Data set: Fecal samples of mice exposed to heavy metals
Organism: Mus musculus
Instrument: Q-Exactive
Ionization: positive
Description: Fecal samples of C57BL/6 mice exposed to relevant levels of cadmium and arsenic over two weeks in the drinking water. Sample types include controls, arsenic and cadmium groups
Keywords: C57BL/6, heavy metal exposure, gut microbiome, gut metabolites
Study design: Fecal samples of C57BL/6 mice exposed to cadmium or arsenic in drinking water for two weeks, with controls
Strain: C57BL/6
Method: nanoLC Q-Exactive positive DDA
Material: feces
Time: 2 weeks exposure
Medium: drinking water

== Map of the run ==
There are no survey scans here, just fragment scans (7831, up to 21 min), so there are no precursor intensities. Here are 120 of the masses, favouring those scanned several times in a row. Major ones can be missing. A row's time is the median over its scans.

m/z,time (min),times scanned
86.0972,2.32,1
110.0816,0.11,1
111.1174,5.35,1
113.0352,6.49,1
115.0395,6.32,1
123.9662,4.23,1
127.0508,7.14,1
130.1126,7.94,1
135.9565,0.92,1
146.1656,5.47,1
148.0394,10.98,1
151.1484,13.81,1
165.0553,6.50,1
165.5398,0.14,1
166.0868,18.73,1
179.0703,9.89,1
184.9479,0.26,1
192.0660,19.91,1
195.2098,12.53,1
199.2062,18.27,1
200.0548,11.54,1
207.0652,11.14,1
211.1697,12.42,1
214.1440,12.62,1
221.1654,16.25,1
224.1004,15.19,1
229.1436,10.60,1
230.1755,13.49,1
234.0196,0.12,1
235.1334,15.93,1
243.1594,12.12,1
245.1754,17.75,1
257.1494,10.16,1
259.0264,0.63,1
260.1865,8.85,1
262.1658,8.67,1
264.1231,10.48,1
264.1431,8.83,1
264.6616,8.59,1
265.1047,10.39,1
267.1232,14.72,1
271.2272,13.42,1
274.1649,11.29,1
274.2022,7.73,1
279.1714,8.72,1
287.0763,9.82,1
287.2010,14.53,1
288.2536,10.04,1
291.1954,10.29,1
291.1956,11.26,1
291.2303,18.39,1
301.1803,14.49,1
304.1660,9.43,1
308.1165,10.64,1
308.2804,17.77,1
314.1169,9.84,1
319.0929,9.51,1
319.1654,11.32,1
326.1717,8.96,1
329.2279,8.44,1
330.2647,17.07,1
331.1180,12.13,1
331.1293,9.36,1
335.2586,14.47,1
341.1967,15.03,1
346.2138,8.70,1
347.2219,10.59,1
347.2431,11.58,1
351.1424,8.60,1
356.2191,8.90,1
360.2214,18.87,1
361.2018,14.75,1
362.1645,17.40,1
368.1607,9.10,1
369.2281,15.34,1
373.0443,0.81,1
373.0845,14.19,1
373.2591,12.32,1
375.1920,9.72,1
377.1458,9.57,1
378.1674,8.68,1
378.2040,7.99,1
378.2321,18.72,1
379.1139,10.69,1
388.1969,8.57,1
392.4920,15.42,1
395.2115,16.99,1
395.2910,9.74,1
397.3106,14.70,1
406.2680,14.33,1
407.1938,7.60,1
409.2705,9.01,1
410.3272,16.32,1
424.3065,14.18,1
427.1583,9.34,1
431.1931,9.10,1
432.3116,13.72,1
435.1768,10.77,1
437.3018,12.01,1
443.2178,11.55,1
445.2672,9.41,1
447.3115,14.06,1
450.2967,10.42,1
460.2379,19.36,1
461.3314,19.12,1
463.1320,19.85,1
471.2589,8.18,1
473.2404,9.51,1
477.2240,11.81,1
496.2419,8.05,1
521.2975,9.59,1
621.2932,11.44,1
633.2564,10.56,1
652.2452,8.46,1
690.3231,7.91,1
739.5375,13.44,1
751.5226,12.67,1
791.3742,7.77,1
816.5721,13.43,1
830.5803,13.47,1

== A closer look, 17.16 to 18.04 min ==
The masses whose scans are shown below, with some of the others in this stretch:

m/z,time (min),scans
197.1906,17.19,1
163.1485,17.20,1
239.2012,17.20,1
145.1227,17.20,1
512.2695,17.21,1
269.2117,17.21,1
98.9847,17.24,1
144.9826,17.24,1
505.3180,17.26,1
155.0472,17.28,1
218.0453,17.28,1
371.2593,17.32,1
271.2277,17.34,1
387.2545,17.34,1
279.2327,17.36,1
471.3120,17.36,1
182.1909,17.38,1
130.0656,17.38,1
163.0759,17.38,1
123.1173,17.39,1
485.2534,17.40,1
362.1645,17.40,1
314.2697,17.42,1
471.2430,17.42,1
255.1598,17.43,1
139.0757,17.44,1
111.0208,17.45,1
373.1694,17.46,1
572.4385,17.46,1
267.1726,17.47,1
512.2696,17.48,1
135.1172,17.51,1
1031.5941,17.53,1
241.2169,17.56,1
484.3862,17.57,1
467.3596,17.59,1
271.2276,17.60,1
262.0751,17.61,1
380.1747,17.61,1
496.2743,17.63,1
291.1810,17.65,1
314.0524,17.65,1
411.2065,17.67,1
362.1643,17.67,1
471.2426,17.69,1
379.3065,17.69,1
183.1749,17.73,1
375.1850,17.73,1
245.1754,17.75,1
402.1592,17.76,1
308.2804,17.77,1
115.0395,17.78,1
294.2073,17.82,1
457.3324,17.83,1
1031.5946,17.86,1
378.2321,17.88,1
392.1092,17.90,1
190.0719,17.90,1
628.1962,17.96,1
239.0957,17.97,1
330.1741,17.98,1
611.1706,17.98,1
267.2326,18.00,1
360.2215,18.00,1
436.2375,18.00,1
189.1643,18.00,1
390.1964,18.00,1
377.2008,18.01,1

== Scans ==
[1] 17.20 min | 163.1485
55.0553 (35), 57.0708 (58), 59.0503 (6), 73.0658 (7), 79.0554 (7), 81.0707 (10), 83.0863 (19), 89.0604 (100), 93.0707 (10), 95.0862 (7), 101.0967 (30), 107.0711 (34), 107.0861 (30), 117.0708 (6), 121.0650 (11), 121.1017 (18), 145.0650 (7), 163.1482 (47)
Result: Mass differences fit C3H6 to 121.1017, C4H8 to 107.0861. Composition C12H19+; not identified further. This ion alone may not settle the call.

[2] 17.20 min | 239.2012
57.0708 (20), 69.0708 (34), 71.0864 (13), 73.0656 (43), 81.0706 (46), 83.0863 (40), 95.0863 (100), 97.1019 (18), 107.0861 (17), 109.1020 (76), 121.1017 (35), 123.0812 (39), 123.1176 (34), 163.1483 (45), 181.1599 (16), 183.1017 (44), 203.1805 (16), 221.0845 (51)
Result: Mass differences fit 2 H2O to 203.1805. Likely formula C15H26O2 ([M+H]+, ion C15H27O2+). (p = 0.75)

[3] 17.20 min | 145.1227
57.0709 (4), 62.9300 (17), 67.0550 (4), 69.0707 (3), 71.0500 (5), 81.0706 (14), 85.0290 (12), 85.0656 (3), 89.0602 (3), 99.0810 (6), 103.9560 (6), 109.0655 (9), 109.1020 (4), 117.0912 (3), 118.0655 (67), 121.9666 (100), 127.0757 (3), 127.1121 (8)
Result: Likely formula C8H16O2 ([M+H]+, ion C8H17O2+). Much of the strong signal is not assigned to this ion.

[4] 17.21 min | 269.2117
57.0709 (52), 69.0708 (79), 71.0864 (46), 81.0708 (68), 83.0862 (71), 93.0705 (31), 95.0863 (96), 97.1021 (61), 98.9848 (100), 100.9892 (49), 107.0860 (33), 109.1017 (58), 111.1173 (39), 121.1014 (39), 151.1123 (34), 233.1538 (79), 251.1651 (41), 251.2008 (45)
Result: Mass differences fit H2O to 251.2008. Composition C16H29O3+; not identified further. (p = 0.98)

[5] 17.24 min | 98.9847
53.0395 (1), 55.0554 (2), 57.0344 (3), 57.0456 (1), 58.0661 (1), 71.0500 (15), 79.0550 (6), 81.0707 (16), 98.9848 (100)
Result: No confident match or formula.

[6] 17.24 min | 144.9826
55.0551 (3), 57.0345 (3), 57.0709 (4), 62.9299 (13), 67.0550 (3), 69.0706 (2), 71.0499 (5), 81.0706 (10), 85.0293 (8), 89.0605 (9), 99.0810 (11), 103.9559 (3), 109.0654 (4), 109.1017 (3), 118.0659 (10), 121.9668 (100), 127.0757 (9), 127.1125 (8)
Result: No confident match or formula.

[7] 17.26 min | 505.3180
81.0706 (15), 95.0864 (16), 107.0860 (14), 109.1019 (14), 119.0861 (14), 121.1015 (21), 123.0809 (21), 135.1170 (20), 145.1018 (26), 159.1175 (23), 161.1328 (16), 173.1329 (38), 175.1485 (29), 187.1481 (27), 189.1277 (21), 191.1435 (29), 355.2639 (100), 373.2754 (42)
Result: Mass differences fit C5H8O4 to 373.2754. Likely formula C29H44O7 ([M+H]+, ion C29H45O7+). (p = 0.82)

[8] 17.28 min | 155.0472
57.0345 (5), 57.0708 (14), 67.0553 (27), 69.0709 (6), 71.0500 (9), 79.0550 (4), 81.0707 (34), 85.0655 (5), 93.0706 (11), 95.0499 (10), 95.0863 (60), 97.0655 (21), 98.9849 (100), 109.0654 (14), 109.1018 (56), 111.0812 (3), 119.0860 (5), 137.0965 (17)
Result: Mass differences fit C4H8 to 98.9849, H3PO4 to 57.0708. Low-mass fragments fit 71.0500 C4H7O+, 67.0553 C5H7+, 57.0708 C4H9+.

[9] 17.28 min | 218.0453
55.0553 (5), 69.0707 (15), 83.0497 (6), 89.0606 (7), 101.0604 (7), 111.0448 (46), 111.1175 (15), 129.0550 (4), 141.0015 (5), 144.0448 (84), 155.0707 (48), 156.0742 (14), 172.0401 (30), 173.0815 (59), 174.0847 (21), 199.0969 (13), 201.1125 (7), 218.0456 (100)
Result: Mass differences fit CH2O2 to 172.0401, C2H2O3 to 144.0448. Tentative composition C11H8NO4+.

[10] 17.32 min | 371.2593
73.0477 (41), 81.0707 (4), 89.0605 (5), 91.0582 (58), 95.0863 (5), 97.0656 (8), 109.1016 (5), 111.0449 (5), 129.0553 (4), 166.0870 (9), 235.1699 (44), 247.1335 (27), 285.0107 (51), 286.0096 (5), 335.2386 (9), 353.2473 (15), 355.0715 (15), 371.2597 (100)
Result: Reads as siloxane background ion. (p = 0.95)

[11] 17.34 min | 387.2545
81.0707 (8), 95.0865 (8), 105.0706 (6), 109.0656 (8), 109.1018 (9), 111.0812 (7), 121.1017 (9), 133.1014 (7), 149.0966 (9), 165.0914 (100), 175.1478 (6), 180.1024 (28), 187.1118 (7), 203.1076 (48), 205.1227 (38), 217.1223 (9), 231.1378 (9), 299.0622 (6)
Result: Likely formula C24H34O4 ([M+H]+, ion C24H35O4+). (p = 0.88). Likely class: Prenol lipids.
Possible structures for C24H34O4 [M+H]+ (probability): 9'-Carboxy-alpha-tocotrienol, CC(=CCCC1(C)CCc2c(C)c(O)c(C)c(C)c2O1)CCC=C(C)C(=O)O (49%); CC(=CCCC1(C)CCc2cc(O)cc(C)c2O1)CCC=C(C)CCC(=O)O (7%); other (44%)

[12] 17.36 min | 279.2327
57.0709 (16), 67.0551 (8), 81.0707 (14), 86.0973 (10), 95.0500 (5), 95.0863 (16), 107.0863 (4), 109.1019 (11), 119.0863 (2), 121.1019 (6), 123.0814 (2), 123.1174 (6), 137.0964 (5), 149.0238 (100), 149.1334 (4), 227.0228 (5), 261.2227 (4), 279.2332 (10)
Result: Composition C18H31O2+; not identified further. This scan alone may not settle the call. Much of the strong signal is not assigned to this ion.

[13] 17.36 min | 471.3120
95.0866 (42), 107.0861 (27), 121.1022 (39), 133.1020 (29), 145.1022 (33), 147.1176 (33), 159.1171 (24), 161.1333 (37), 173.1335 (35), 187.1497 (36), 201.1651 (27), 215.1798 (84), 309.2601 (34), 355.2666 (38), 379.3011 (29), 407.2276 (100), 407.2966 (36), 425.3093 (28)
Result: Mass differences fit CH2O2 to 425.3093, CH2O2 + H2O to 407.2966, C6H10O5 to 309.2601. Likely formula C29H42O5 ([M+H]+, ion C29H43O5+). This scan alone may not settle the call. (p = 0.80)

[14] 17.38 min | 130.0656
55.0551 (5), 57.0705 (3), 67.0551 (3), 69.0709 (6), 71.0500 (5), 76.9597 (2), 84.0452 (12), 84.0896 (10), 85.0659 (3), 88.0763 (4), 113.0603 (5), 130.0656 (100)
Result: Tentative composition C9H8N+.

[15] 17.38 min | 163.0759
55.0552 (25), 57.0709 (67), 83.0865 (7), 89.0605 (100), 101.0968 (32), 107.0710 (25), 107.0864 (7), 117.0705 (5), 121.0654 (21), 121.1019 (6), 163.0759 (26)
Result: Mass differences fit C2H2O to 121.0654. Composition C10H11O2+; not identified further.

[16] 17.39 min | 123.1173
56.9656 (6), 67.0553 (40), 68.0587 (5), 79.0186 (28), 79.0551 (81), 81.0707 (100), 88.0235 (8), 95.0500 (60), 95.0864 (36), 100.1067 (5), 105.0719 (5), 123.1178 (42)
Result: Mass differences fit C2H4 to 95.0864, C3H6 to 81.0707, C4H8 to 67.0553. Tentative composition C9H15+. This scan alone may not settle the call. (p = 0.81)

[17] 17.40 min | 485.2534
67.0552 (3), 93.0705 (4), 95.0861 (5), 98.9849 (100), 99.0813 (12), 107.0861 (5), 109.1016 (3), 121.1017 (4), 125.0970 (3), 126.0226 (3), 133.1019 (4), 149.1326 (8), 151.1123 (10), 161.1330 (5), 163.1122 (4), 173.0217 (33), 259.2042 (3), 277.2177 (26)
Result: Low-mass fragments fit 149.1326 C11H17+, 99.0813 C6H11O+.

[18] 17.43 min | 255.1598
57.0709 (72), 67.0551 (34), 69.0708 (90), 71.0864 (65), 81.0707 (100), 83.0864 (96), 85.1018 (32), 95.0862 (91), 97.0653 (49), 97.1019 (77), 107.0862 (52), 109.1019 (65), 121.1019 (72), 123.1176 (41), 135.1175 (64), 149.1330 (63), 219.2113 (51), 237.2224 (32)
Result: Mass differences fit C5H8O4 to 123.1176, C6H10O4 to 109.1019. Likely formula C14H22O4 ([M+H]+, ion C14H23O4+). (p = 0.77)

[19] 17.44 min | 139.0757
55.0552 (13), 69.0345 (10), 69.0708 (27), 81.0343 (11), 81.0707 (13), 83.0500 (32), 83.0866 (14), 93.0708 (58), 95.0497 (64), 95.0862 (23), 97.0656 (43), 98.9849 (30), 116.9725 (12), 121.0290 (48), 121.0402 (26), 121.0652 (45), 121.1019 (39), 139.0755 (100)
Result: Mass differences fit H2O to 121.0652, C2H2O to 97.0656, CO2 to 95.0862, CH2O2 to 93.0708. Likely formula C8H10O2 ([M+H]+, ion C8H11O2+). (p = 0.90).
Possible structures for C8H10O2 [M+H]+ (probability): Anisyl alcohol, COc1ccc(CO)cc1 (5%); 4-[(1S)-1-hydroxyethyl]phenol, CC(O)c1ccc(O)cc1 (4%); 4-Hydroxyphenylethanol, OCCc1ccc(O)cc1 (4%); other (87%)

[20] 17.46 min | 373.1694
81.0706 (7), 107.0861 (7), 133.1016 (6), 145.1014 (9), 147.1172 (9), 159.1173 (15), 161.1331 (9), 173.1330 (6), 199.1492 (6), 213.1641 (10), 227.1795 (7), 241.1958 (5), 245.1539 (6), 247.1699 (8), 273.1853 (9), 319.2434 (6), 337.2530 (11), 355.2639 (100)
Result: Low-mass fragments fit 161.1331 C12H17+, 159.1173 C12H15+, 147.1172 C11H15+, 145.1014 C11H13+, 107.0861 C8H11+.

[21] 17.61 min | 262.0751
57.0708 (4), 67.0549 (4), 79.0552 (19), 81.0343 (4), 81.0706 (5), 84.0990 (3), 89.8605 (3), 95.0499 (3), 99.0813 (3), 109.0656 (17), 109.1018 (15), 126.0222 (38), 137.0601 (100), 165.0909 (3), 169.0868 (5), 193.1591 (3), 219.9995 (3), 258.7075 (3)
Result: Likely formula C10H15NO5S ([M+H]+, ion C10H16NO5S+). (p = 0.71)

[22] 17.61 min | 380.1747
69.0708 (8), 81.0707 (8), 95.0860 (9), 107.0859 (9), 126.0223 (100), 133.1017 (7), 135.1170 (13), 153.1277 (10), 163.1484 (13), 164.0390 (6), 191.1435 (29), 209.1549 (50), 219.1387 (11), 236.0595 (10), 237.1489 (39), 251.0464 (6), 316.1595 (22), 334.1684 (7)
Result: Mass differences fit CH2O2 + H2O to 316.1595. Likely formula C16H29NO7S ([M+H]+, ion C16H30NO7S+). (p = 0.81)

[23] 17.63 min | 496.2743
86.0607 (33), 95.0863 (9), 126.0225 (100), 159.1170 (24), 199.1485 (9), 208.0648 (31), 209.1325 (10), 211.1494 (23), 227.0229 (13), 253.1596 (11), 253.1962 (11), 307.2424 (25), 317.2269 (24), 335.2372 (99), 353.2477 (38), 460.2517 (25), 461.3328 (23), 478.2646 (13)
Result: Mass differences fit H2O to 478.2646. [M+H-H2O]+ of C26H43NO7S; probably CC(CCC(=O)NCCS(=O)(=O)O)C1CCC2C3C(O)CC4CC(=O)CCC4(C)C3CC(O)C12C or a near isomer. (p = 0.81). Likely class: Steroids and steroid derivatives.
Possible structures (probability): CC(CCC(=O)NCCS(=O)(=O)O)C1CCC2C3C(O)CC4CC(=O)CCC4(C)C3CC(O)C12C as [M+H-H2O]+ (19%); CC(CCC(=O)NCCS(=O)(=O)O)C1CCC2C3CCC4CC(=O)CCC4(C)C3=CC(O)C12C as [M+H]+ (in silico) (11%); other (70%)

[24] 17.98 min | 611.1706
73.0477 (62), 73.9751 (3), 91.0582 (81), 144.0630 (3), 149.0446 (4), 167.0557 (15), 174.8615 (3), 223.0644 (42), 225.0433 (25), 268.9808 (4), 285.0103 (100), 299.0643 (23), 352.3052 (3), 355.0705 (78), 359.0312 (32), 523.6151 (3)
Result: Reads as siloxane background ion. (p = 0.95)

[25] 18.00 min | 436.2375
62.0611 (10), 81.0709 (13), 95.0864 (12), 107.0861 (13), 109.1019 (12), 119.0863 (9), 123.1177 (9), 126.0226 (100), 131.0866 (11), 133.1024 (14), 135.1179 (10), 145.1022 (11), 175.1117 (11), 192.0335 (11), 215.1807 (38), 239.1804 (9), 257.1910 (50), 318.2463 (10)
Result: Tentative composition C20H38NO7S+. (p = 0.61).
Possible structures for C20H37NO7S [M+H]+ (probability): CCCCCC1CCCC(C=CCCCC(O)C(O)C(=O)NCCS(=O)(=O)O)O1 (15%); other (85%)

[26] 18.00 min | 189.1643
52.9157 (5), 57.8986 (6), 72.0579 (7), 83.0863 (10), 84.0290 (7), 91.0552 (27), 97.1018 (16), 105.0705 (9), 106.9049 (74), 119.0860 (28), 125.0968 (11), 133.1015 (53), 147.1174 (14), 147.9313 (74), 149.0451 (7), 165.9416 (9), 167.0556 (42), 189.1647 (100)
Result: Mass differences fit C3H6 to 147.1174, C4H8 to 133.1015. Tentative composition C14H21+.

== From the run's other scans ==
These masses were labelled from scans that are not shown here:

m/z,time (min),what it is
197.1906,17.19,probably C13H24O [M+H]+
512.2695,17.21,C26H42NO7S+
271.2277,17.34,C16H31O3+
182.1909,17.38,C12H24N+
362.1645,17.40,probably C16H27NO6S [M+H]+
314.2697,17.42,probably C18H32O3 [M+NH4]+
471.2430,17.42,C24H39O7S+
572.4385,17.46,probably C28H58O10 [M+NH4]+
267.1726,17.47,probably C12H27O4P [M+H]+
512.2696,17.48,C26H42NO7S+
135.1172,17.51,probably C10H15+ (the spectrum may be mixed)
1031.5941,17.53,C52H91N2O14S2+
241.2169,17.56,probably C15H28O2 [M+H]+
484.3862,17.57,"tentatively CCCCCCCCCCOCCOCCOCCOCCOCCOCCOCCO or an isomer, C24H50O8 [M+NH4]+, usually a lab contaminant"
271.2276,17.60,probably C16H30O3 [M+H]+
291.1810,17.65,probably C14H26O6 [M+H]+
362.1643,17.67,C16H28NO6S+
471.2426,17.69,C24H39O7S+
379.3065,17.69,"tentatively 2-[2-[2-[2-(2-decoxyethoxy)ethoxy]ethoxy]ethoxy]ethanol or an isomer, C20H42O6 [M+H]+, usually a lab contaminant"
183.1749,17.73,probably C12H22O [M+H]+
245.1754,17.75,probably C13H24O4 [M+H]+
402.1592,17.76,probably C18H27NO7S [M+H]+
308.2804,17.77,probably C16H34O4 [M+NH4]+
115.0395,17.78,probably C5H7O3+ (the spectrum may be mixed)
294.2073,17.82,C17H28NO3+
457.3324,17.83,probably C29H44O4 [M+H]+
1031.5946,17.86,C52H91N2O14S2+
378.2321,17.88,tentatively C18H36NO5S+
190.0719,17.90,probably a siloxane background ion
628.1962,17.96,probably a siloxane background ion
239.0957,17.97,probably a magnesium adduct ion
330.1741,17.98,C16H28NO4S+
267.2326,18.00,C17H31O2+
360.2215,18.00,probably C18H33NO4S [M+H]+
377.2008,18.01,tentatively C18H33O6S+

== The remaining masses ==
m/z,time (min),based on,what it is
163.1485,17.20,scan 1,probably C12H19+
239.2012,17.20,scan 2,probably C15H26O2 [M+H]+
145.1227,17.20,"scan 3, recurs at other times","probably C8H16O2 [M+H]+ (the spectrum may be mixed) (perhaps background, or a peak's tail)"
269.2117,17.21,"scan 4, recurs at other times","C16H29O3+ (perhaps background, or a peak's tail)"
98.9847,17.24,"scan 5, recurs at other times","unassigned (perhaps background, or a peak's tail)"
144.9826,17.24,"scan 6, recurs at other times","unassigned (perhaps background, or a peak's tail)"
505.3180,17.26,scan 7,probably C29H44O7 [M+H]+
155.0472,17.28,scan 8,unassigned
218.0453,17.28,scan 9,tentatively C11H8NO4+
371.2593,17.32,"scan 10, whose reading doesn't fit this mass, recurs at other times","unassigned (perhaps background, or a peak's tail)"
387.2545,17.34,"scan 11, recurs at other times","probably C24H34O4 [M+H]+ (perhaps background, or a peak's tail)"
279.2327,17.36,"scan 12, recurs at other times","probably C18H31O2+ (the spectrum may be mixed) (perhaps background, or a peak's tail)"
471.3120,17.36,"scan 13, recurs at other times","probably C29H42O5 [M+H]+ (perhaps background, or a peak's tail)"
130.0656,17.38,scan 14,tentatively C9H8N+
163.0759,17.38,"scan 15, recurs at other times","probably C10H11O2+ (perhaps background, or a peak's tail)"
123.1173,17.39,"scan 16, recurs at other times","tentatively C9H15+ (perhaps background, or a peak's tail)"
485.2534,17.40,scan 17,unassigned
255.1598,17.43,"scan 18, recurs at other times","probably C14H22O4 [M+H]+ (perhaps background, or a peak's tail)"
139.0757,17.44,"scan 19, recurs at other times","probably C8H10O2 [M+H]+ (perhaps background, or a peak's tail)"
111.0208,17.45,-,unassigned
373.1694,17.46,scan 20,unassigned
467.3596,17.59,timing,"probably [M+H]+ of the molecule that gives 484.3862 (tentatively CCCCCCCCCCOCCOCCOCCOCCOCCOCCOCCO or an isomer), usually a lab contaminant"
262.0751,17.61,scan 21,probably C10H15NO5S [M+H]+
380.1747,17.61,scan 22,probably C16H29NO7S [M+H]+
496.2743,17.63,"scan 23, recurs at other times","likely CC(CCC(=O)NCCS(=O)(=O)O)C1CCC2C3C(O)CC4CC(=O)CCC4(C)C3CC(O)C12C or an isomer, C26H43NO7S [M+H-H2O]+ (perhaps background, or a peak's tail)"
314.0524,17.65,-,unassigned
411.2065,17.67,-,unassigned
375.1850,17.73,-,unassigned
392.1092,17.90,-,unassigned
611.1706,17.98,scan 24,probably a siloxane background ion
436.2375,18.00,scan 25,tentatively C20H38NO7S+
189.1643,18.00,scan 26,tentatively C14H21+
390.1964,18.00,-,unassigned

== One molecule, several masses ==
- At 17.57 min, 2 masses probably come from one molecule, tentatively CCCCCCCCCCOCCOCCOCCOCCOCCOCCOCCO or an isomer (C24H50O8), usually a lab contaminant: 484.3862 [M+NH4]+ and 467.3596 [M+H]+.